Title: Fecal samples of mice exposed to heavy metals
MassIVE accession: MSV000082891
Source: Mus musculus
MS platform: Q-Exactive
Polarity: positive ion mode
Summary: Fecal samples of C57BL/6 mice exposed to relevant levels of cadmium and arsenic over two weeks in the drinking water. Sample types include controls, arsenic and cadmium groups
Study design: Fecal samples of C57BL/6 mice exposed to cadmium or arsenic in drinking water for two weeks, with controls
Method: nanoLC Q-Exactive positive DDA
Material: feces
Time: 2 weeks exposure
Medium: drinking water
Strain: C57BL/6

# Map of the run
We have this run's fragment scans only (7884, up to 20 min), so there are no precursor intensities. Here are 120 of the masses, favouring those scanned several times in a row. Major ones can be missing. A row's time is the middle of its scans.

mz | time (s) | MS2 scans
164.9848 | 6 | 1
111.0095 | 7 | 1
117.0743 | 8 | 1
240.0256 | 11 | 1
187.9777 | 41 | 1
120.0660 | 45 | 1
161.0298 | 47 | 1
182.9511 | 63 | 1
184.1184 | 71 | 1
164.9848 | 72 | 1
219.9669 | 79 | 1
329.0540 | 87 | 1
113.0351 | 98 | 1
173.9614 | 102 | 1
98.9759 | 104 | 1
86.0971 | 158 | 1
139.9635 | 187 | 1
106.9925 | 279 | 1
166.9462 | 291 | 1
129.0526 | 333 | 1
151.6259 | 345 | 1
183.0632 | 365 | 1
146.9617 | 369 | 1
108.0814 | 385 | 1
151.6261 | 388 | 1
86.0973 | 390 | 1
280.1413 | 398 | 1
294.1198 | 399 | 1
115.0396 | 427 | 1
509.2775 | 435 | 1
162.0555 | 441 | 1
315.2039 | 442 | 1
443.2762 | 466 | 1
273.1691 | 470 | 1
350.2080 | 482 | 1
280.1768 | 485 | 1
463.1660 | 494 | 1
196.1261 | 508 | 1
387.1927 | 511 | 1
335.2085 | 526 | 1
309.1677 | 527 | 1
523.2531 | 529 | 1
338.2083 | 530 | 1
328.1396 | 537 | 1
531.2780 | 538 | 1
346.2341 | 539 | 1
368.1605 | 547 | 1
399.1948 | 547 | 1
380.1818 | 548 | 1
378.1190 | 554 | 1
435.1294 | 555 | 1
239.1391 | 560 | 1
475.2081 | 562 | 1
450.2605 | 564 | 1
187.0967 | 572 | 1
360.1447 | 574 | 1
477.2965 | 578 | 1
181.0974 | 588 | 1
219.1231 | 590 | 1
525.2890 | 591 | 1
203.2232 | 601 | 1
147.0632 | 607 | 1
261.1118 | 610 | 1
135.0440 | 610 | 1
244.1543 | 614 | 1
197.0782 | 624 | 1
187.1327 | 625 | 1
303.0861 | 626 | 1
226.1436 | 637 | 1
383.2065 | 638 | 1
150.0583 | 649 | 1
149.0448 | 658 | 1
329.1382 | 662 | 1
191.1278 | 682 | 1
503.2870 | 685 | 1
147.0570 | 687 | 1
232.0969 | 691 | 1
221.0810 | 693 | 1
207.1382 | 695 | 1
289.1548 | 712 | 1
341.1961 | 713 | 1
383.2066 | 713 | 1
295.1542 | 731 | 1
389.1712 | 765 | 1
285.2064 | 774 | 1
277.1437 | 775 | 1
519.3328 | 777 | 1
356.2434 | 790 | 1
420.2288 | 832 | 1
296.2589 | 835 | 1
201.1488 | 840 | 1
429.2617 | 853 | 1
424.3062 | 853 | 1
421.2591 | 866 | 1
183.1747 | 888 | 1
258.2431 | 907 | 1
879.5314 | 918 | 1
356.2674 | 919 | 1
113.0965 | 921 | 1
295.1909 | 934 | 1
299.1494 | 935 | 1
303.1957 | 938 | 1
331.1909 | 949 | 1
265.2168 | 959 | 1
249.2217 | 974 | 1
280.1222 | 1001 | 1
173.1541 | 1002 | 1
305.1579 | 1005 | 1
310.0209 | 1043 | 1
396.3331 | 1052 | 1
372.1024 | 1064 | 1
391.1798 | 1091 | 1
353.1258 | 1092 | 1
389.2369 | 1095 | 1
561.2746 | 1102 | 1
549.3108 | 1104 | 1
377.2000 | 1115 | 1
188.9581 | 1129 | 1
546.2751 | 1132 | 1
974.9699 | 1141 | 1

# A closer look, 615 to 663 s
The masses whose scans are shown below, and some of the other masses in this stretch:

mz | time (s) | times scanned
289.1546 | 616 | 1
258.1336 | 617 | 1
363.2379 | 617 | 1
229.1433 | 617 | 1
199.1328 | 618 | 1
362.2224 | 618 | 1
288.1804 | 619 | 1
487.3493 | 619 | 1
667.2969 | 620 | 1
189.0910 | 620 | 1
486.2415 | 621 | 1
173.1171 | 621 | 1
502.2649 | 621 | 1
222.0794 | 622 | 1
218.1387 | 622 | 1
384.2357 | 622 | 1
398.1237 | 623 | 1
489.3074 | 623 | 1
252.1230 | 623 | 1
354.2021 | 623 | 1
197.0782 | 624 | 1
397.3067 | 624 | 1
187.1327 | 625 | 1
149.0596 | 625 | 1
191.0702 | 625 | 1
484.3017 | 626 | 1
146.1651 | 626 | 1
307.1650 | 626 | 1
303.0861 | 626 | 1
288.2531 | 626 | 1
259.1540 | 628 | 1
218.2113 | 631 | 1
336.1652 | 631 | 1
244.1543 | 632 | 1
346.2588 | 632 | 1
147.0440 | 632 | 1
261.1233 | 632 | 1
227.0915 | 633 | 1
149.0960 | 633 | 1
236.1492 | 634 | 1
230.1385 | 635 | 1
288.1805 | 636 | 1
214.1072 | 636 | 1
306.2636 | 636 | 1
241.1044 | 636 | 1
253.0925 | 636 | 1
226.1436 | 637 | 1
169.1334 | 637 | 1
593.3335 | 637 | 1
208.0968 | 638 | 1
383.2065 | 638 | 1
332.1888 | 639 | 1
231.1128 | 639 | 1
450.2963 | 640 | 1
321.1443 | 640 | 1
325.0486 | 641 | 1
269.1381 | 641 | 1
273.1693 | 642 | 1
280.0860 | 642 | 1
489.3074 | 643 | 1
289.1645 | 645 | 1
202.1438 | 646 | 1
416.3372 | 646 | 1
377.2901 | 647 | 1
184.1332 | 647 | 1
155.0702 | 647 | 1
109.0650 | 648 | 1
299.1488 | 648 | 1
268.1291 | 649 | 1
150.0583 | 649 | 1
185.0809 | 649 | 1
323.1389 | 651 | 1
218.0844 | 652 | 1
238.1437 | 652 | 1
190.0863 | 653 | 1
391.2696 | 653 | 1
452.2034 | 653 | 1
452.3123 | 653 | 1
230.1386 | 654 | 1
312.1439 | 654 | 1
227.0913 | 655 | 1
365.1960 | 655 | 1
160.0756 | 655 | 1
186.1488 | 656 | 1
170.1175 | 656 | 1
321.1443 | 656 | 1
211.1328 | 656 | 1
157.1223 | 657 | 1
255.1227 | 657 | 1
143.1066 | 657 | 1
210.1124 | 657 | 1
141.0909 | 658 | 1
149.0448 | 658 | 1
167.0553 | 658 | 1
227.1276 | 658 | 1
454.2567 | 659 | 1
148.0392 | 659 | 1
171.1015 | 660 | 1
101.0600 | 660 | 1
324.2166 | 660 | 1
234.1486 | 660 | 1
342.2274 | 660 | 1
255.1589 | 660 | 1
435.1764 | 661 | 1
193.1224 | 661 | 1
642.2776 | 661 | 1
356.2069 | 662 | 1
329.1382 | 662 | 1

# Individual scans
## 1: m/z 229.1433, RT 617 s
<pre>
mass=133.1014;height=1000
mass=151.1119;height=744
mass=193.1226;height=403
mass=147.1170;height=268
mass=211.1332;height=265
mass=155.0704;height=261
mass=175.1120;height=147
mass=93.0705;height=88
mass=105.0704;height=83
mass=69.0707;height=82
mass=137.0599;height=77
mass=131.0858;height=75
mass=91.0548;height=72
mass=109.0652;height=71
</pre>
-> Likely formula C12H20O4 ([M+H]+, ion C12H21O4+). Estimated probability 0.93.
Peak formulas, by exact mass:
  69.0707 = C5H9+
  91.0548 = C7H7+
  93.0705 = C7H9+
  105.0704 = C8H9+
  109.0652 = C7H9O+
  131.0858 = C10H11+
  133.1014 = C10H13+
  147.1170 = C11H15+
  151.1119 = C10H15O+ (C2H6O3 lost)
  155.0704 = C8H11O3+ (C4H10O lost)
  175.1120 = C12H15O+ (3 H2O lost)
  193.1226 = C12H17O2+ (2 H2O lost)
  211.1332 = C12H19O3+ (H2O lost)
Possible structures for C12H20O4 [M+H]+ (probability):
  11-hydroxy-9,10-dihydrojasmonic acid, CC(O)CCCC1C(=O)CCC1CC(=O)O (9%)
  12-hydroxy-9,10-dihydrojasmonic acid, O=C(O)CC1CCC(=O)C1CCCCCO (6%)
  CCC(O)CCC1C(=O)CCC1CC(=O)O (in silico) (3%)
  not listed (82%)

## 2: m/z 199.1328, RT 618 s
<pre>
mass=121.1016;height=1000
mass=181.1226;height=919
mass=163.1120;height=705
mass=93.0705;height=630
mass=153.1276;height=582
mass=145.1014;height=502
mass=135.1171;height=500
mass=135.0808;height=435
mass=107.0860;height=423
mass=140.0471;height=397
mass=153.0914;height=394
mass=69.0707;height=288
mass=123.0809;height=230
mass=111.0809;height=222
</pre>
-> The ion is C11H19O3+. Estimated probability 1.00.
Peak formulas, by exact mass:
  69.0707 = C5H9+
  93.0705 = C7H9+
  107.0860 = C8H11+ (C3H8O3 lost)
  111.0809 = C7H11O+ (C4H8O2 lost)
  121.1016 = C9H13+ (C2H6O3 lost)
  123.0809 = C8H11O+ (C3H8O2 lost)
  135.0808 = C9H11O+
  135.1171 = C10H15+ (CH2O2 + H2O lost)
  145.1014 = C11H13+ (3 H2O lost)
  153.0914 = C9H13O2+ (C2H6O lost)
  153.1276 = C10H17O+ (CH2O2 lost)
  163.1120 = C11H15O+ (2 H2O lost)
  181.1226 = C11H17O2+ (H2O lost)

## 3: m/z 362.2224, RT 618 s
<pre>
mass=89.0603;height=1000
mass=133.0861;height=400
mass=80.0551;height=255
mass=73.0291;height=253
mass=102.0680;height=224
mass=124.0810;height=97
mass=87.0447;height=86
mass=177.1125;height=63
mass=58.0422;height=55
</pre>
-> Fragments with one fitting formula: 89.0603 C4H9O2+, 87.0447 C4H7O2+, 73.0291 C3H5O2+. Formula: undetermined. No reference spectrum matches.

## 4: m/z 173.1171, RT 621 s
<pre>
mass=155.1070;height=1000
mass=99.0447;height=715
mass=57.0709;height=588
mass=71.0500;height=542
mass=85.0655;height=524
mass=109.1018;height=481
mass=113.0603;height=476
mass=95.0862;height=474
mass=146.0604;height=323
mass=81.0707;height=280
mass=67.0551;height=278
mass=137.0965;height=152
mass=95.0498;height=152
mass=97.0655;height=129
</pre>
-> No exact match. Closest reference: 10-Hydroxydecanoic acid, O=C(O)CCCCCCCCCO ([M+H-H2O]+ 171.1380), shifted by +1.9793 (+O -CH2). 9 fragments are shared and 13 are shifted. Ion formula C9H17O3+. Treat the relationship as a lead only.
Peak formulas, by exact mass:
  57.0709 = C4H9+
  67.0551 = C5H7+
  71.0500 = C4H7O+
  81.0707 = C6H9+ (C3H8O3 lost)
  85.0655 = C5H9O+ (C4H8O2 lost)
  95.0498 = C6H7O+
  95.0862 = C7H11+ (C2H6O3 lost)
  97.0655 = C6H9O+ (C3H8O2 lost)
  99.0447 = C5H7O2+ (C4H10O lost)
  109.1018 = C8H13+ (CH2O2 + H2O lost)
  113.0603 = C6H9O2+ (C3H8O lost)
  137.0965 = C9H13O+ (2 H2O lost)
  155.1070 = C9H15O2+ (H2O lost)

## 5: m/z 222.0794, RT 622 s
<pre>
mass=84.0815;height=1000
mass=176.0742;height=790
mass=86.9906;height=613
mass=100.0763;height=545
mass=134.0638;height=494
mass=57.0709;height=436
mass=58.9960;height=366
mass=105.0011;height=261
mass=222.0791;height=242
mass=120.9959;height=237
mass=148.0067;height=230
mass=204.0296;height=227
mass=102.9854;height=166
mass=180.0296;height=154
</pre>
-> Likely formula C8H15NO4S ([M+H]+, ion C8H16NO4S+). Estimated probability 0.90.
Peak formulas, by exact mass:
  57.0709 = C4H9+
  58.9960 = C2H3S+
  84.0815 = C5H10N+
  86.9906 = C3H3OS+
  100.0763 = C5H10NO+
  102.9854 = C3H3O2S+
  105.0011 = C3H5O2S+
  120.9959 = C3H5O3S+
  134.0638 = C5H12NOS+ (C3H4O3 lost)
  148.0067 = C4H6NO3S+ (C4H10O lost)
  176.0742 = C7H14NO2S+ (CH2O2 lost)
  222.0791 = C8H16NO4S+ (precursor)

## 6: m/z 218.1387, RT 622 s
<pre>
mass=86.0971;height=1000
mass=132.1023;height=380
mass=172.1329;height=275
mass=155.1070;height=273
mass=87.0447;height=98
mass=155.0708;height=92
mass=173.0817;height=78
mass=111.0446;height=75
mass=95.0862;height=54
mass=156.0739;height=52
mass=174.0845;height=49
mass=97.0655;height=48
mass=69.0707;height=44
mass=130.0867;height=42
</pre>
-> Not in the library, but it fragments like a known compound (CCCCC(=O)NC(CC(C)C)C(=O)O) offset by +1.9793 = +O -CH2. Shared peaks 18, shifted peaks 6. Ion C10H20NO4+, neutral C10H19NO4. The link is tentative.
Peak formulas, by exact mass:
  69.0707 = C5H9+
  86.0971 = C5H12N+
  87.0447 = C4H7O2+
  95.0862 = C7H11+
  97.0655 = C6H9O+
  111.0446 = C6H7O2+
  132.1023 = C6H14NO2+ (C4H6O2 lost)
  155.0708 = C8H11O3+
  155.1070 = C9H15O2+ (CH5NO2 lost)
  173.0817 = C8H13O4+ (C2H7N lost)

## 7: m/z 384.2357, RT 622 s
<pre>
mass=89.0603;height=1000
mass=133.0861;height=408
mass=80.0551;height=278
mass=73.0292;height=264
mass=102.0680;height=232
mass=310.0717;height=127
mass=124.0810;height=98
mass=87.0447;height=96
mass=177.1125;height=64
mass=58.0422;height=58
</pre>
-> Fragments with one fitting formula: 89.0603 C4H9O2+, 87.0447 C4H7O2+, 73.0292 C3H5O2+. Formula: undetermined. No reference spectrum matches.

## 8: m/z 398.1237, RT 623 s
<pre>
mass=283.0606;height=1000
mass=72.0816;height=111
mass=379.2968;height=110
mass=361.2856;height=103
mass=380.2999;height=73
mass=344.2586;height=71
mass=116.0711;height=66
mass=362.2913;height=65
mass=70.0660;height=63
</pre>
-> Best ion formula, uncertain: C21H20NO7+. Estimated probability 0.59.
Peak formulas, by exact mass:
  70.0660 = C4H8N+
  72.0816 = C4H10N+
  116.0711 = C5H10NO2+
  283.0606 = C16H11O5+

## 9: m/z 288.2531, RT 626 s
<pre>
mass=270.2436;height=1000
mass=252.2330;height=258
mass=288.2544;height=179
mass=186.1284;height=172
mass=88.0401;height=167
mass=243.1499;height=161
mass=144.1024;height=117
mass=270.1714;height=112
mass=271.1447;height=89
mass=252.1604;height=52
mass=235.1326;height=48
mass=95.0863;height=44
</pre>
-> Likely formula C16H33NO3 ([M+H]+, ion C16H34NO3+). Estimated probability 0.76.
Peak formulas, by exact mass:
  88.0401 = C3H6NO2+
  95.0863 = C7H11+
  144.1024 = C7H14NO2+
  252.2330 = C16H30NO+ (2 H2O lost)
  270.2436 = C16H32NO2+ (H2O lost)
  288.2544 = C16H34NO3+ (precursor)
Possible structures for C16H33NO3 [M+H]+ (probability):
  3-hydroxy-N-(2-hydroxyethyl)tetradecanamide, CCCCCCCCCCCC(O)CC(=O)NCCO (in silico) (11%)
  2-(hydroxymethyl)-5-undecylpyrrolidine-3,4-diol, CCCCCCCCCCCC1NC(CO)C(O)C1O (6%)
  Prosopinine, CCC(O)CCCCCCCC1CCC(O)C(CO)N1 (4%)
  not listed (79%)

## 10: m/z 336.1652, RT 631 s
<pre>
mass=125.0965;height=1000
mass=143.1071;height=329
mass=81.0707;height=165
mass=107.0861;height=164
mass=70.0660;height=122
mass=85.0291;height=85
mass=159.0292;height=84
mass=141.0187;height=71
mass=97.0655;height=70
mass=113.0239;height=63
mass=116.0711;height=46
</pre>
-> The ion is C14H26NO8+. Estimated probability 1.00.
Peak formulas, by exact mass:
  81.0707 = C6H9+
  85.0291 = C4H5O2+
  97.0655 = C6H9O+
  107.0861 = C8H11+
  113.0239 = C5H5O3+
  125.0965 = C8H13O+
  141.0187 = C6H5O4+
  143.1071 = C8H15O2+
  159.0292 = C6H7O5+

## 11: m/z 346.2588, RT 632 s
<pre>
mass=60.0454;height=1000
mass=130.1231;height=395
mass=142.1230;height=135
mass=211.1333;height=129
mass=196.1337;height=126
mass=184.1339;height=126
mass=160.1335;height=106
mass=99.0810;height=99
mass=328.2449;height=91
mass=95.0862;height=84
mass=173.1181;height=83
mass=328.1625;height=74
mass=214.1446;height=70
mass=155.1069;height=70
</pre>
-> Candidate ion formulas, none certain: C18H36NO5+ 0.89. If right, neutral C18H35NO5, [M+H]+. If C18H36NO5+: assigned product ions: 214.1446 C11H20NO3+, 184.1339 C10H18NO2+, 173.1181 C9H17O3+, 160.1335 C8H18NO2+, 155.1069 C9H15O2+, 142.1230 C8H16NO+, 130.1231 C7H16NO+, 99.0810 C6H11O+, 95.0862 C7H11+, 60.0454 C2H6NO+. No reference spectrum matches.

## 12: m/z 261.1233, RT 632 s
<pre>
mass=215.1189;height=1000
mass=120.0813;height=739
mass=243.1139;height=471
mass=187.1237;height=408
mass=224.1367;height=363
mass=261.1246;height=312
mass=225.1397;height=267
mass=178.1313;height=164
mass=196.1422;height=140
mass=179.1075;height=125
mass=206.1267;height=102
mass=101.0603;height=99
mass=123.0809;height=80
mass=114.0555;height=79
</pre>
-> Likely formula C14H16N2O3 ([M+H]+, ion C14H17N2O3+). Estimated probability 0.79.
Peak formulas, by exact mass:
  101.0603 = C5H9O2+
  114.0555 = C5H8NO2+
  120.0813 = C8H10N+
  123.0809 = C8H11O+
  179.1075 = C11H15O2+ (C3H2N2O lost)
  187.1237 = C12H15N2+ (C2H2O3 lost)
  215.1189 = C13H15N2O+ (CH2O2 lost)
  243.1139 = C14H15N2O2+ (H2O lost)
  261.1246 = C14H17N2O3+ (precursor)

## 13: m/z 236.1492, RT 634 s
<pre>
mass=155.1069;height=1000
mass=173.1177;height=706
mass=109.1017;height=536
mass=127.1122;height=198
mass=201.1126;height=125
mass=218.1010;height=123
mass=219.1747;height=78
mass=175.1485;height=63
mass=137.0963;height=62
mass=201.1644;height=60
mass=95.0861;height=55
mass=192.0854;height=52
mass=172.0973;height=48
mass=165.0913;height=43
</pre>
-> Tentatively 2-Hydroxydecanedioic acid, O=C(O)CCCCCCCC(O)C(=O)O (C10H18O5, [M+NH4]+). Estimated probability 0.52.
Peak formulas, by exact mass:
  95.0861 = C7H11+
  109.1017 = C8H13+
  127.1122 = C8H15O+
  137.0963 = C9H13O+
  155.1069 = C9H15O2+
  165.0913 = C10H13O2+
  172.0973 = C8H14NO3+
  173.1177 = C9H17O3+ (CH5NO2 lost)
  201.1126 = C10H17O4+ (H2O + NH3 lost)
Possible structures for C10H18O5 [M+NH4]+ (probability):
  2-Hydroxydecanedioic acid, O=C(O)CCCCCCCC(O)C(=O)O (52%)
  not listed (48%)

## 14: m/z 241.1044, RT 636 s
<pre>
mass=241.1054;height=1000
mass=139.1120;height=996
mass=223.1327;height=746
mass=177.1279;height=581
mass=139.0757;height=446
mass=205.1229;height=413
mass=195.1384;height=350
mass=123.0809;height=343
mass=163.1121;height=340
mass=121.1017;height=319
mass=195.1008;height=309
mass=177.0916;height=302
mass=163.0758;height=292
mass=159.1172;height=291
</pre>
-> Comes out with scan 13, and together they fit one molecule, C10H18O5, as [M+NH4]+ there and [M+Na]+ here. That would make the ion C10H18NaO5+.
Peak formulas, by exact mass:
  121.1017 = C9H13+
  123.0809 = C8H11O+
  139.0757 = C8H11O2+
  139.1120 = C9H15O+
  163.0758 = C10H11O2+
  195.1008 = C9H16NaO3+ (CH2O2 lost)
  241.1054 = C10H18NaO5+ (precursor)

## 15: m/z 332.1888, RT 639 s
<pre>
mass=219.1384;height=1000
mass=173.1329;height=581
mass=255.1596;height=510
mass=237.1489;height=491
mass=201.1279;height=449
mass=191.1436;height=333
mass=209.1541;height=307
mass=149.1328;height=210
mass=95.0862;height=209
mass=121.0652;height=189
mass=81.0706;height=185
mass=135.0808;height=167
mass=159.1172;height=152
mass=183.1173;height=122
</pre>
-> The ion is C16H30NO4S+. Estimated probability 0.90.
Peak formulas, by exact mass:
  81.0706 = C6H9+
  95.0862 = C7H11+
  121.0652 = C8H9O+
  135.0808 = C9H11O+
  149.1328 = C11H17+
  159.1172 = C12H15+
  173.1329 = C13H17+
  183.1173 = C14H15+
  191.1436 = C13H19O+
  201.1279 = C14H17O+
  209.1541 = C13H21O2+
  219.1384 = C14H19O2+
  237.1489 = C14H21O3+
  255.1596 = C14H23O4+ (C2H7NS lost)

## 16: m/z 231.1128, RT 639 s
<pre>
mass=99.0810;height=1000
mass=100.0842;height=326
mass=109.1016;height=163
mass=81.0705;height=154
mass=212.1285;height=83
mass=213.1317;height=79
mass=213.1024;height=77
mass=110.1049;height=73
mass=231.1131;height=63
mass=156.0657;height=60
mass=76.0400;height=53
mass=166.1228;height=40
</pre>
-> Best ion formula, uncertain: C13H15N2O2+. Estimated probability 0.81.
Peak formulas, by exact mass:
  76.0400 = C2H6NO2+
  81.0705 = C6H9+
  99.0810 = C6H11O+
  213.1024 = C13H13N2O+ (H2O lost)
  231.1131 = C13H15N2O2+ (precursor)

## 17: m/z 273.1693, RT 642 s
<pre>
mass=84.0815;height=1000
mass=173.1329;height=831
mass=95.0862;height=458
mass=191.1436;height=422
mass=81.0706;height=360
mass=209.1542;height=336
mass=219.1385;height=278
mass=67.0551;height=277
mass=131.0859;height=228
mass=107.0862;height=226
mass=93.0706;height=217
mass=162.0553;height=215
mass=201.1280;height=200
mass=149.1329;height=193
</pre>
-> Neutral losses: 3 H2O to 219.1385, CH2O2 + H2O to 209.1542. Fragments with one fitting formula: 173.1329 C13H17+, 149.1329 C11H17+, 131.0859 C10H11+, 107.0862 C8H11+, 95.0862 C7H11+, 93.0706 C7H9+, 84.0815 C5H10N+, 81.0706 C6H9+, 67.0551 C5H7+. Formula: undetermined. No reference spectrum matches.

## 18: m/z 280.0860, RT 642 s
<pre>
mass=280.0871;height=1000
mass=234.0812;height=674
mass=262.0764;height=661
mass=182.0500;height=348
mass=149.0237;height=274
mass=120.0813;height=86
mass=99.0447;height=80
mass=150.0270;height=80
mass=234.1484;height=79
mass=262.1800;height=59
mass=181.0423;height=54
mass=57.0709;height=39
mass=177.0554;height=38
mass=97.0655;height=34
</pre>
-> Likely formula C11H13N5O2S ([M+H]+, ion C11H14N5O2S+). Estimated probability 0.94.
Peak formulas, by exact mass:
  57.0709 = C4H9+
  97.0655 = C6H9O+
  99.0447 = C5H7O2+
  120.0813 = C8H10N+
  182.0500 = C6H8N5S+ (C5H6O2 lost)
  234.0812 = C10H12N5S+ (CH2O2 lost)
  262.0764 = C11H12N5OS+ (H2O lost)
  280.0871 = C11H14N5O2S+ (precursor)
Possible structures for C11H13N5O2S [M+H]+ (probability):
  CSc1nc(NCC=C(C)C(=O)O)c2[nH]cnc2n1 (in silico) (22%)
  not listed (78%)

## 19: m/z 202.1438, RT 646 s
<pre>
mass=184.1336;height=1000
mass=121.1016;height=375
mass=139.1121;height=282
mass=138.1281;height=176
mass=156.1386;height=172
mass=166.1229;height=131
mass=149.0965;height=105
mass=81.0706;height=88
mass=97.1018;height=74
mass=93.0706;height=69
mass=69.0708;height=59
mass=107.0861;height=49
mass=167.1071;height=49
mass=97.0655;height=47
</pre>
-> Tentatively 10-amino-10-oxodecanoic acid, NC(=O)CCCCCCCCC(=O)O (C10H19NO3, [M+H]+). Estimated probability 0.62.
Peak formulas, by exact mass:
  69.0708 = C5H9+
  81.0706 = C6H9+
  93.0706 = C7H9+
  97.0655 = C6H9O+
  97.1018 = C7H13+
  107.0861 = C8H11+
  121.1016 = C9H13+
  138.1281 = C9H16N+ (CH2O2 + H2O lost)
  139.1121 = C9H15O+ (CH5NO2 lost)
  149.0965 = C10H13O+ (2 H2O + NH3 lost)
  156.1386 = C9H18NO+ (CH2O2 lost)
  166.1229 = C10H16NO+ (2 H2O lost)
  167.1071 = C10H15O2+ (H2O + NH3 lost)
  184.1336 = C10H18NO2+ (H2O lost)
Possible structures for C10H19NO3 [M+H]+ (probability):
  10-amino-10-oxodecanoic acid, NC(=O)CCCCCCCCC(=O)O (62%)
  8-amino-3,6-dimethyl-8-oxooctanoic acid, CC(CCC(C)CC(=O)O)CC(N)=O (8%)
  not listed (30%)

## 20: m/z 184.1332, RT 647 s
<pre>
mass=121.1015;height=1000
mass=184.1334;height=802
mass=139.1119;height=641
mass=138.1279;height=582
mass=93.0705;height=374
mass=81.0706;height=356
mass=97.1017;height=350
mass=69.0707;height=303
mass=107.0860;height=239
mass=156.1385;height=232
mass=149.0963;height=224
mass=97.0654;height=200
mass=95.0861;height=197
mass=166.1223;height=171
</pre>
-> Elutes with scan 19, and the two masses fit one molecule, C10H19NO3, as [M+H]+ there and [M+H-H2O]+ here. So this ion is probably C10H18NO2+.
Peak formulas, by exact mass:
  69.0707 = C5H9+
  81.0706 = C6H9+
  93.0705 = C7H9+ (C3H9NO2 lost)
  95.0861 = C7H11+ (C3H7NO2 lost)
  97.0654 = C6H9O+ (C4H9NO lost)
  97.1017 = C7H13+ (C3H5NO2 lost)
  107.0860 = C8H11+ (C2H7NO2 lost)
  121.1015 = C9H13+ (CH5NO2 lost)
  138.1279 = C9H16N+ (CH2O2 lost)
  139.1119 = C9H15O+ (CH3NO lost)
  149.0963 = C10H13O+ (H2O + NH3 lost)
  156.1385 = C9H18NO+ (CO lost)
  184.1334 = C10H18NO2+ (precursor)

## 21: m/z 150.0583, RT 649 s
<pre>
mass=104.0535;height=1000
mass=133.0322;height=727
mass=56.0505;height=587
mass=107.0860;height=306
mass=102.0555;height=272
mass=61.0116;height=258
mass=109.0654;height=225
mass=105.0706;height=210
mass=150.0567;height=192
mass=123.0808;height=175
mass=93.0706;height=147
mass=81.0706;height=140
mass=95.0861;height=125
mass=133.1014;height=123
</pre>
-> The ion is C5H12NO2S+. May be an in-source fragment. Estimated probability 1.00.
Peak formulas, by exact mass:
  56.0505 = C3H6N+ (C2H6O2S lost)
  61.0116 = C2H5S+ (C3H7NO2 lost)
  102.0555 = C4H8NO2+ (CH4S lost)
  104.0535 = C4H10NS+ (CH2O2 lost)
  133.0322 = C5H9O2S+ (NH3 lost)

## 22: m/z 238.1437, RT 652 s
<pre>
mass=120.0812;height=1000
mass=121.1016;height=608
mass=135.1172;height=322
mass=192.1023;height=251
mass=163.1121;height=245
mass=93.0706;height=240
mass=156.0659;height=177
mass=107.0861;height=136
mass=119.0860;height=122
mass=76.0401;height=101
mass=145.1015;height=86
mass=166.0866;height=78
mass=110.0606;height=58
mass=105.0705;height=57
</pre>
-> Best ion formula, uncertain: C13H20NO3+. Estimated probability 0.63.
Peak formulas, by exact mass:
  76.0401 = C2H6NO2+
  93.0706 = C7H9+
  105.0705 = C8H9+
  107.0861 = C8H11+
  110.0606 = C6H8NO+
  119.0860 = C9H11+
  120.0812 = C8H10N+
  121.1016 = C9H13+
  135.1172 = C10H15+
  145.1015 = C11H13+ (C2H7NO3 lost)
  156.0659 = C7H10NO3+ (C6H10 lost)
  163.1121 = C11H15O+ (C2H5NO2 lost)
  166.0866 = C9H12NO2+ (C4H8O lost)
  192.1023 = C11H14NO2+ (C2H6O lost)

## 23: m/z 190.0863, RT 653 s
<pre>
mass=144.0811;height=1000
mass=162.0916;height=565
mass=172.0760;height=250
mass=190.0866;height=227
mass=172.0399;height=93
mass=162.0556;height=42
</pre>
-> The ion is C11H12NO2+. May be an in-source fragment. Estimated probability 1.00.
Peak formulas, by exact mass:
  144.0811 = C10H10N+ (CH2O2 lost)
  162.0556 = C9H8NO2+ (C2H4 lost)
  162.0916 = C10H12NO+ (CO lost)
  172.0760 = C11H10NO+ (H2O lost)
  190.0866 = C11H12NO2+ (precursor)

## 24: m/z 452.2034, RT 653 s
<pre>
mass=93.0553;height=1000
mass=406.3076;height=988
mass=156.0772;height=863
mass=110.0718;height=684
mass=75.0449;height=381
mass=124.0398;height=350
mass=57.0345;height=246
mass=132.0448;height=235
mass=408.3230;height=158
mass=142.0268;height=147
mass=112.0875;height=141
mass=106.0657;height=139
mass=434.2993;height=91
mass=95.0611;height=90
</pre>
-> Likely formula C21H26N2O8 ([M+NH4]+, ion C21H30N3O8+). This scan alone may not settle the call. Estimated probability 0.85.
Peak formulas, by exact mass:
  57.0345 = C3H5O+
  75.0449 = C3H7O2+
  93.0553 = C3H9O3+
  106.0657 = C7H8N+
  110.0718 = C5H8N3+
  112.0875 = C5H10N3+
  124.0398 = C6H6NO2+
  132.0448 = C8H6NO+
  142.0268 = C6H6O4+•
  156.0772 = C6H10N3O2+
Possible structures for C21H26N2O8 [M+NH4]+ (probability):
  O=C(Nc1ccc(Cc2ccc(NC(=O)OCC(O)CO)cc2)cc1)OCC(O)CO (in silico) (17%)
  O=C(Nc1ccc(Cc2ccc(NC(=O)OC(CO)CO)cc2)cc1)OC(CO)CO (5%)
  not listed (78%)

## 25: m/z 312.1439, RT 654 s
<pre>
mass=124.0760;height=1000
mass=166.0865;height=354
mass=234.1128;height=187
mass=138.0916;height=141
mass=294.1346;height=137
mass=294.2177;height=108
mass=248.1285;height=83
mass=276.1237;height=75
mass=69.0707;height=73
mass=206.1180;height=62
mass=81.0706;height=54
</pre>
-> The ion is C15H22NO6+. Estimated probability 0.99.
Peak formulas, by exact mass:
  69.0707 = C5H9+
  81.0706 = C6H9+
  124.0760 = C7H10NO+
  138.0916 = C8H12NO+
  166.0865 = C9H12NO2+
  206.1180 = C12H16NO2+
  234.1128 = C13H16NO3+ (C2H6O3 lost)
  248.1285 = C14H18NO3+ (CH2O2 + H2O lost)
  276.1237 = C15H18NO4+ (2 H2O lost)
  294.1346 = C15H20NO5+ (H2O lost)

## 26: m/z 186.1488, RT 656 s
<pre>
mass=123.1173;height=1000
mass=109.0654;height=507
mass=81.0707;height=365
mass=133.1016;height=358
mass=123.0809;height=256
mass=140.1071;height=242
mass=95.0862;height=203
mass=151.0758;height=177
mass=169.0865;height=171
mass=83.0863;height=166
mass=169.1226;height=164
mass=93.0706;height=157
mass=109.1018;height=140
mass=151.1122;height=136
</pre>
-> The ion is C10H20NO2+. Estimated probability 0.99.
Peak formulas, by exact mass:
  81.0707 = C6H9+
  83.0863 = C6H11+
  93.0706 = C7H9+
  95.0862 = C7H11+ (C3H9NO2 lost)
  109.0654 = C7H9O+
  109.1018 = C8H13+ (C2H7NO2 lost)
  123.0809 = C8H11O+
  123.1173 = C9H15+ (CH5NO2 lost)
  133.1016 = C10H13+ (2 H2O + NH3 lost)
  140.1071 = C8H14NO+ (C2H6O lost)
  151.1122 = C10H15O+ (H2O + NH3 lost)
  169.1226 = C10H17O2+ (NH3 lost)

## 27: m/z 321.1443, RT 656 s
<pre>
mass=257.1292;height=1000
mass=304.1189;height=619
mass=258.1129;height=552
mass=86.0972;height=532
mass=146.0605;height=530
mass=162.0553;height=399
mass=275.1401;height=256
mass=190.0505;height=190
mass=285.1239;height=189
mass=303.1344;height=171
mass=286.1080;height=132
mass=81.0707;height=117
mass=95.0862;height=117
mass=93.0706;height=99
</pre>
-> Best ion formula, uncertain: C16H21N2O5+. Another ion of the same compound would help confirm this. Estimated probability 0.84.
Peak formulas, by exact mass:
  81.0707 = C6H9+
  86.0972 = C5H12N+
  93.0706 = C7H9+
  95.0862 = C7H11+
  146.0605 = C9H8NO+
  162.0553 = C9H8NO2+
  190.0505 = C10H8NO3+
  257.1292 = C15H17N2O2+ (CH2O2 + H2O lost)
  258.1129 = C15H16NO3+ (CH5NO2 lost)
  275.1401 = C15H19N2O3+ (CH2O2 lost)
  285.1239 = C16H17N2O3+ (2 H2O lost)
  286.1080 = C16H16NO4+ (H2O + NH3 lost)
  303.1344 = C16H19N2O4+ (H2O lost)
  304.1189 = C16H18NO5+ (NH3 lost)

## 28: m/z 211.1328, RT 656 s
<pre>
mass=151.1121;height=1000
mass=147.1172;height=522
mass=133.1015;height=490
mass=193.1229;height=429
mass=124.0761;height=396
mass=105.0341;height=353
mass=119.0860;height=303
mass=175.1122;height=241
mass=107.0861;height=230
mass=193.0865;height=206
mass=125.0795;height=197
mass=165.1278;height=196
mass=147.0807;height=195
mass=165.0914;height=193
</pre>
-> Likely formula C12H18O3 ([M+H]+, ion C12H19O3+). Estimated probability 0.90.
Peak formulas, by exact mass:
  105.0341 = C7H5O+
  107.0861 = C8H11+
  119.0860 = C9H11+ (C3H8O3 lost)
  133.1015 = C10H13+ (C2H6O3 lost)
  147.0807 = C10H11O+
  147.1172 = C11H15+ (CH2O2 + H2O lost)
  151.1121 = C10H15O+ (C2H4O2 lost)
  165.0914 = C10H13O2+ (C2H6O lost)
  165.1278 = C11H17O+ (CH2O2 lost)
  175.1122 = C12H15O+ (2 H2O lost)
  193.1229 = C12H17O2+ (H2O lost)
Possible structures for C12H18O3 [M+H]+ (probability):
  Jasmonic acid, CCC=CCC1C(=O)CCC1CC(=O)O (26%)
  Botryosphaerinone, CCC=CCC1CC(=O)CC1CC(=O)O (4%)
  CCC=CCC12OC1CCC2CC(=O)O (3%)
  not listed (67%)

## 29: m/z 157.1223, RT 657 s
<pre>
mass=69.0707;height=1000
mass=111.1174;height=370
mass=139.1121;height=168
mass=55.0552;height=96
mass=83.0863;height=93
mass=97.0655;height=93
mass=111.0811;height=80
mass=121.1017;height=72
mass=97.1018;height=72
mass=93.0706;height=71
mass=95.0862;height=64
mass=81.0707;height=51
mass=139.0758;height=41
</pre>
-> Likely formula C9H16O2 ([M+H]+, ion C9H17O2+). Estimated probability 1.00.
Peak formulas, by exact mass:
  55.0552 = C4H7+
  69.0707 = C5H9+ (C4H8O2 lost)
  81.0707 = C6H9+ (C3H8O2 lost)
  83.0863 = C6H11+ (C3H6O2 lost)
  93.0706 = C7H9+
  95.0862 = C7H11+ (C2H6O2 lost)
  97.0655 = C6H9O+ (C3H8O lost)
  97.1018 = C7H13+ (C2H4O2 lost)
  111.0811 = C7H11O+ (C2H6O lost)
  111.1174 = C8H15+ (CH2O2 lost)
  121.1017 = C9H13+ (2 H2O lost)
  139.1121 = C9H15O+ (H2O lost)
Possible structures for C9H16O2 [M+H]+ (probability):
  Delta-nonalactone, CCCCC1CCCC(=O)O1 (5%)
  5-butan-2-yl-3-methyloxolan-2-one, CCC(C)C1CC(C)C(=O)O1 (4%)
  3-methyl-6-propyloxan-2-one, CCCC1CCC(C)C(=O)O1 (4%)
  7-ethyl-3-methyloxepan-2-one, CCC1CCCC(C)C(=O)O1 (4%)
  not listed (83%)

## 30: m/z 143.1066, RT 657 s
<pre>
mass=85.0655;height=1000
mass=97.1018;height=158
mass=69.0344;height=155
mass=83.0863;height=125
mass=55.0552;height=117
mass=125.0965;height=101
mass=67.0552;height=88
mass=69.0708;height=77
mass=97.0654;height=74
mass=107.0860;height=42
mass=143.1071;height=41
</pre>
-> Likely formula C8H14O2 ([M+H]+, ion C8H15O2+). Estimated probability 0.78.
Peak formulas, by exact mass:
  55.0552 = C4H7+ (C4H8O2 lost)
  67.0552 = C5H7+ (C3H8O2 lost)
  69.0344 = C4H5O+ (C4H10O lost)
  69.0708 = C5H9+ (C3H6O2 lost)
  83.0863 = C6H11+ (C2H4O2 lost)
  85.0655 = C5H9O+ (C3H6O lost)
  97.0654 = C6H9O+ (C2H6O lost)
  97.1018 = C7H13+ (CH2O2 lost)
  107.0860 = C8H11+ (2 H2O lost)
  125.0965 = C8H13O+ (H2O lost)
  143.1071 = C8H15O2+ (precursor)

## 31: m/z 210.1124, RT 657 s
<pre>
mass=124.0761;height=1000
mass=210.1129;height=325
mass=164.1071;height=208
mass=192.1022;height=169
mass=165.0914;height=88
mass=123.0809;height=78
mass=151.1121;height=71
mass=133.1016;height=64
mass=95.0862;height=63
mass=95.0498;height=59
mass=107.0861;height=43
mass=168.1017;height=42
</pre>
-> Likely formula C11H15NO3 ([M+H]+, ion C11H16NO3+). Estimated probability 0.80.
Peak formulas, by exact mass:
  95.0498 = C6H7O+
  95.0862 = C7H11+
  107.0861 = C8H11+
  123.0809 = C8H11O+ (C3H5NO2 lost)
  124.0761 = C7H10NO+ (C4H6O2 lost)
  133.1016 = C10H13+ (CH3NO3 lost)
  151.1121 = C10H15O+ (CHNO2 lost)
  164.1071 = C10H14NO+ (CH2O2 lost)
  165.0914 = C10H13O2+ (CH3NO lost)
  168.1017 = C9H14NO2+ (C2H2O lost)
  192.1022 = C11H14NO2+ (H2O lost)
  210.1129 = C11H16NO3+ (precursor)

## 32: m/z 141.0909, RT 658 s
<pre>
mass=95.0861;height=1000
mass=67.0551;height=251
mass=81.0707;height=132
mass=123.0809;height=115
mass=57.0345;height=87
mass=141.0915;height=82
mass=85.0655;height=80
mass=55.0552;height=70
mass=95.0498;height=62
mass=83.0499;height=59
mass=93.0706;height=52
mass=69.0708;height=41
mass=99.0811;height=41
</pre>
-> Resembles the [M+H]+ spectrum of FA 9:2 (m/z 155.1067); the precursor differs by -CH2. (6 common, 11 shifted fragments) Likely C8H12O2, observed as [M+H]+. Reads as one CH2 fewer (demethylated form or lower homolog). The link is tentative.
Peak formulas, by exact mass:
  55.0552 = C4H7+ (C4H6O2 lost)
  57.0345 = C3H5O+ (C5H8O lost)
  67.0551 = C5H7+ (C3H6O2 lost)
  69.0708 = C5H9+ (C3H4O2 lost)
  81.0707 = C6H9+ (C2H4O2 lost)
  83.0499 = C5H7O+ (C3H6O lost)
  85.0655 = C5H9O+ (C3H4O lost)
  93.0706 = C7H9+ (CH4O2 lost)
  95.0498 = C6H7O+ (C2H6O lost)
  95.0861 = C7H11+ (CH2O2 lost)
  99.0811 = C6H11O+ (C2H2O lost)
  123.0809 = C8H11O+ (H2O lost)
  141.0915 = C8H13O2+ (precursor)

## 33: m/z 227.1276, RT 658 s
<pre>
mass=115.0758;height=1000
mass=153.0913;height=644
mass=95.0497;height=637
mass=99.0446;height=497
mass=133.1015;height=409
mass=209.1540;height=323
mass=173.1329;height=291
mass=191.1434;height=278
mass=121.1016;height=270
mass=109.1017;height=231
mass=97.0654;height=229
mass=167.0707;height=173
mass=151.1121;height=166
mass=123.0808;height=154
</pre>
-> Likely formula C12H18O4 ([M+H]+, ion C12H19O4+). Estimated probability 0.95.
Peak formulas, by exact mass:
  95.0497 = C6H7O+
  97.0654 = C6H9O+
  99.0446 = C5H7O2+
  109.1017 = C8H13+
  115.0758 = C6H11O2+
  121.1016 = C9H13+
  123.0808 = C8H11O+
  133.1015 = C10H13+ (C2H6O4 lost)
  151.1121 = C10H15O+ (C2H4O3 lost)
  153.0913 = C9H13O2+ (C3H6O2 lost)
  167.0707 = C9H11O3+ (C3H8O lost)

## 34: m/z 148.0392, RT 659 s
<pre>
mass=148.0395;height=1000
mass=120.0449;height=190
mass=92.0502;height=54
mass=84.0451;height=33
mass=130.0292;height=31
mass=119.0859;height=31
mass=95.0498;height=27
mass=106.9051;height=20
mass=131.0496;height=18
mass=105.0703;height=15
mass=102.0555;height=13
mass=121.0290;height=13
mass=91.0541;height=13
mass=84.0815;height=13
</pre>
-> The ion is C8H6NO2+. Estimated probability 0.94.
Peak formulas, by exact mass:
  92.0502 = C6H6N+ (C2O2 lost)
  120.0449 = C7H6NO+ (CO lost)
  121.0290 = C7H5O2+ (HCN lost)
  148.0395 = C8H6NO2+ (precursor)

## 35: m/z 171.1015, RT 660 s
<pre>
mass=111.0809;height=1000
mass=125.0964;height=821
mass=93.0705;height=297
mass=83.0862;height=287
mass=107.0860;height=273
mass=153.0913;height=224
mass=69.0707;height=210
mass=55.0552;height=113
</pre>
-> The ion is C9H15O3+. Estimated probability 1.00.
Peak formulas, by exact mass:
  55.0552 = C4H7+
  69.0707 = C5H9+
  83.0862 = C6H11+ (C3H4O3 lost)
  93.0705 = C7H9+ (C2H6O3 lost)
  107.0860 = C8H11+ (CH2O2 + H2O lost)
  111.0809 = C7H11O+ (C2H4O2 lost)
  125.0964 = C8H13O+ (CH2O2 lost)
  153.0913 = C9H13O2+ (H2O lost)

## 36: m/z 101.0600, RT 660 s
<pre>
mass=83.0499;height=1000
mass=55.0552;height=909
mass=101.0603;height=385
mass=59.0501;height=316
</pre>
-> The ion is C5H9O2+. Estimated probability 1.00. Likely class: Lactones. May be an in-source fragment.
Peak formulas, by exact mass:
  55.0552 = C4H7+ (CH2O2 lost)
  59.0501 = C3H7O+ (C2H2O lost)
  83.0499 = C5H7O+ (H2O lost)
  101.0603 = C5H9O2+ (precursor)

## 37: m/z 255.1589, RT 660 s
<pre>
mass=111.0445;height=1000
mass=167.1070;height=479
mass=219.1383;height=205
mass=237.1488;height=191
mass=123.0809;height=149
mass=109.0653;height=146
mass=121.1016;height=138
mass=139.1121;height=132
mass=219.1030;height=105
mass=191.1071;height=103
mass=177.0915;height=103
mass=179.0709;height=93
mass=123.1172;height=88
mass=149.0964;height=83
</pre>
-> Best ion formula, uncertain: C14H23O4+. Estimated probability 0.81.
Peak formulas, by exact mass:
  109.0653 = C7H9O+
  111.0445 = C6H7O2+
  121.1016 = C9H13+
  123.0809 = C8H11O+
  123.1172 = C9H15+
  139.1121 = C9H15O+
  149.0964 = C10H13O+
  167.1070 = C10H15O2+ (C4H8O2 lost)
  177.0915 = C11H13O2+
  191.1071 = C12H15O2+
  219.1383 = C14H19O2+ (2 H2O lost)
  237.1488 = C14H21O3+ (H2O lost)

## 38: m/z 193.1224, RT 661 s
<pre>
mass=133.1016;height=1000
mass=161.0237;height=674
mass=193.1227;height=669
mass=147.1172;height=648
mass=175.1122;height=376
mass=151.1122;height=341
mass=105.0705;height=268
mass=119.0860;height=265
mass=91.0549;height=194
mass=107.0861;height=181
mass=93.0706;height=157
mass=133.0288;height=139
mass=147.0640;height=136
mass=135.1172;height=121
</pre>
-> The ion is C12H17O2+. Estimated probability 1.00.
Peak formulas, by exact mass:
  91.0549 = C7H7+
  93.0706 = C7H9+
  105.0705 = C8H9+ (C4H8O2 lost)
  107.0861 = C8H11+ (C4H6O2 lost)
  119.0860 = C9H11+ (C3H6O2 lost)
  133.1016 = C10H13+ (C2H4O2 lost)
  135.1172 = C10H15+ (C2H2O2 lost)
  147.1172 = C11H15+ (CH2O2 lost)
  151.1122 = C10H15O+ (C2H2O lost)
  175.1122 = C12H15O+ (H2O lost)
  193.1227 = C12H17O2+ (precursor)
Possible structures (probability):
  Jasmonic acid, CCC=CCC1C(=O)CCC1CC(=O)O as [M+H-H2O]+ (24%)
  C=C(C)C1C=CC2(C)OC(=O)CC2C1 as [M+H]+ (3%)
  not listed (73%)

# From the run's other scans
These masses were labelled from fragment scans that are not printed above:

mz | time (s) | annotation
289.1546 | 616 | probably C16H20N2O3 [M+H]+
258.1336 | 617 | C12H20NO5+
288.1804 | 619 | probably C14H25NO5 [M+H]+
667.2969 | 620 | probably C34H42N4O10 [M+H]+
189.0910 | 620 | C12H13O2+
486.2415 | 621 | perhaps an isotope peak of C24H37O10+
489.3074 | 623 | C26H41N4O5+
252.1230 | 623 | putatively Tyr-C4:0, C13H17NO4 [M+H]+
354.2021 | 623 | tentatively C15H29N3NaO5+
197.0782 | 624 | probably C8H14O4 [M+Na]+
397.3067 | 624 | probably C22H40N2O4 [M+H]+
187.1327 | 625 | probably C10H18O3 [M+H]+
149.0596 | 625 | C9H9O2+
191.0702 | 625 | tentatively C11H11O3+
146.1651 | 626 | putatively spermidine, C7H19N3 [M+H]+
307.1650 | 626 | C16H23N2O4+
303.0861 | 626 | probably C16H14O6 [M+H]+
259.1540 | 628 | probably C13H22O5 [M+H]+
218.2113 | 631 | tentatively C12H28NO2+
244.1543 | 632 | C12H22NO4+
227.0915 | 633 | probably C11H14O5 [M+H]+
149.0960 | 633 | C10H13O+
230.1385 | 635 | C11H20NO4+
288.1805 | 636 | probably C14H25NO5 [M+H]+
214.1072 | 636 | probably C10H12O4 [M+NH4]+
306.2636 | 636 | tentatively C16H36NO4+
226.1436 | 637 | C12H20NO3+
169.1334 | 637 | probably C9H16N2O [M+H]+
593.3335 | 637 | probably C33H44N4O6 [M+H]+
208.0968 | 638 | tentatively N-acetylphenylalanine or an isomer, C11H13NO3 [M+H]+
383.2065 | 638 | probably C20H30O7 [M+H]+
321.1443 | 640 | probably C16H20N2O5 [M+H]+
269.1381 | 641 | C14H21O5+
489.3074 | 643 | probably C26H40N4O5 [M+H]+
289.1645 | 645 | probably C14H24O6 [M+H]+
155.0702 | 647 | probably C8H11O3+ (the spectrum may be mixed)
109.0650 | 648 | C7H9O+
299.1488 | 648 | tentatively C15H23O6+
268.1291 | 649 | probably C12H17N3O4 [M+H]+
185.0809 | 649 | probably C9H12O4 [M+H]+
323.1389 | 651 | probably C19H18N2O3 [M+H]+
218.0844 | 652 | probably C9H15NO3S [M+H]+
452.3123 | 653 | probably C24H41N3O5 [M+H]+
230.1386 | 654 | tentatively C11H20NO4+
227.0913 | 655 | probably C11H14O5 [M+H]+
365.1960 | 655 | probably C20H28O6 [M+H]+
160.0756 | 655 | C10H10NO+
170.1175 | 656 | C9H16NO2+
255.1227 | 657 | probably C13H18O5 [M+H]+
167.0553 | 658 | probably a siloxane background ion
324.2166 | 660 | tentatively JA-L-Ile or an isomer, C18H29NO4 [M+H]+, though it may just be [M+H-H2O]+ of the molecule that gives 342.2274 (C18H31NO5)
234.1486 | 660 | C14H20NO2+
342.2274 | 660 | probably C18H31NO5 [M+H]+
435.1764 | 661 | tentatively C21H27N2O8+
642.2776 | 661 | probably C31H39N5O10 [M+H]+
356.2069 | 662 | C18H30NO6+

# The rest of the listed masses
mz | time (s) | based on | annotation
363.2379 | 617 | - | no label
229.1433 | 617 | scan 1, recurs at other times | probably C12H20O4 [M+H]+ (perhaps background, or a peak's tail)
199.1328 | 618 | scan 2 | C11H19O3+
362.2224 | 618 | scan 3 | no label
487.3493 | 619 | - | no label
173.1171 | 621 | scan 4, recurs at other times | C9H17O3+ (perhaps background, or a peak's tail)
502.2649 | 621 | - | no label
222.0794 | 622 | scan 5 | probably C8H15NO4S [M+H]+
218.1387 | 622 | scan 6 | C10H20NO4+
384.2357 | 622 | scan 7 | no label
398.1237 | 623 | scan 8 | tentatively C21H20NO7+
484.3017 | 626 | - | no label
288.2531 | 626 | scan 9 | probably C16H33NO3 [M+H]+
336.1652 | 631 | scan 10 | C14H26NO8+
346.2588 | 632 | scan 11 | no label
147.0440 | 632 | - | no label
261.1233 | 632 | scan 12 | probably C14H16N2O3 [M+H]+
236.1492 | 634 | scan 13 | tentatively 2-Hydroxydecanedioic acid, C10H18O5 [M+NH4]+
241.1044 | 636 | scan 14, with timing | probably [M+Na]+ of the molecule that gives 236.1492 (tentatively 2-Hydroxydecanedioic acid)
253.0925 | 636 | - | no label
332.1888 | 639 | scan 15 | C16H30NO4S+
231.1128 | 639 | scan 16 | tentatively C13H15N2O2+
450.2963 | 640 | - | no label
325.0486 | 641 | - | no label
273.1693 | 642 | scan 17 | no label
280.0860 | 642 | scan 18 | probably C11H13N5O2S [M+H]+
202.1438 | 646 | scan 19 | tentatively 10-amino-10-oxodecanoic acid, C10H19NO3 [M+H]+
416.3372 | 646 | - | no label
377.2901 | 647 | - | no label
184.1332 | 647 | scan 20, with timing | probably [M+H-H2O]+ of the molecule that gives 202.1438 (tentatively 10-amino-10-oxodecanoic acid)
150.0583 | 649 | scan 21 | C5H12NO2S+
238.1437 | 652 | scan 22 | tentatively C13H20NO3+
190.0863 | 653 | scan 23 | C11H12NO2+
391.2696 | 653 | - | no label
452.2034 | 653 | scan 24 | probably C21H26N2O8 [M+NH4]+
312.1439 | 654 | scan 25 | C15H22NO6+
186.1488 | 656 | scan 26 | C10H20NO2+
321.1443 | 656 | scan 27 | tentatively C16H21N2O5+
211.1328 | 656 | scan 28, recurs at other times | probably C12H18O3 [M+H]+ (perhaps background, or a peak's tail)
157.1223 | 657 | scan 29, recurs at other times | probably C9H16O2 [M+H]+ (perhaps background, or a peak's tail)
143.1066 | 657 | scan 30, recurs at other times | probably C8H14O2 [M+H]+ (perhaps background, or a peak's tail)
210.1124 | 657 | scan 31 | probably C11H15NO3 [M+H]+
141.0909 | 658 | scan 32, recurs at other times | probably C8H12O2 [M+H]+ (perhaps background, or a peak's tail)
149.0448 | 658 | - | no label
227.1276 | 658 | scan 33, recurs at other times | probably C12H18O4 [M+H]+ (perhaps background, or a peak's tail)
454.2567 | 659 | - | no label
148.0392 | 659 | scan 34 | C8H6NO2+
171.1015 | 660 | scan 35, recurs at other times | C9H15O3+ (perhaps background, or a peak's tail)
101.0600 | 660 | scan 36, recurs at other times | C5H9O2+ (perhaps background, or a peak's tail)
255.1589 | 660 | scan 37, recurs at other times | tentatively C14H23O4+ (perhaps background, or a peak's tail)
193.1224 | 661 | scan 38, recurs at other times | C12H17O2+ (perhaps background, or a peak's tail)
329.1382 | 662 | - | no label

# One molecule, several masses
- At 634 s, 2 masses probably come from one molecule, tentatively 2-Hydroxydecanedioic acid (C10H18O5): 236.1492 [M+NH4]+ and 241.1044 [M+Na]+.
- At 646 s, 2 masses probably come from one molecule, tentatively 10-amino-10-oxodecanoic acid (C10H19NO3): 202.1438 [M+H]+ and 184.1332 [M+H-H2O]+.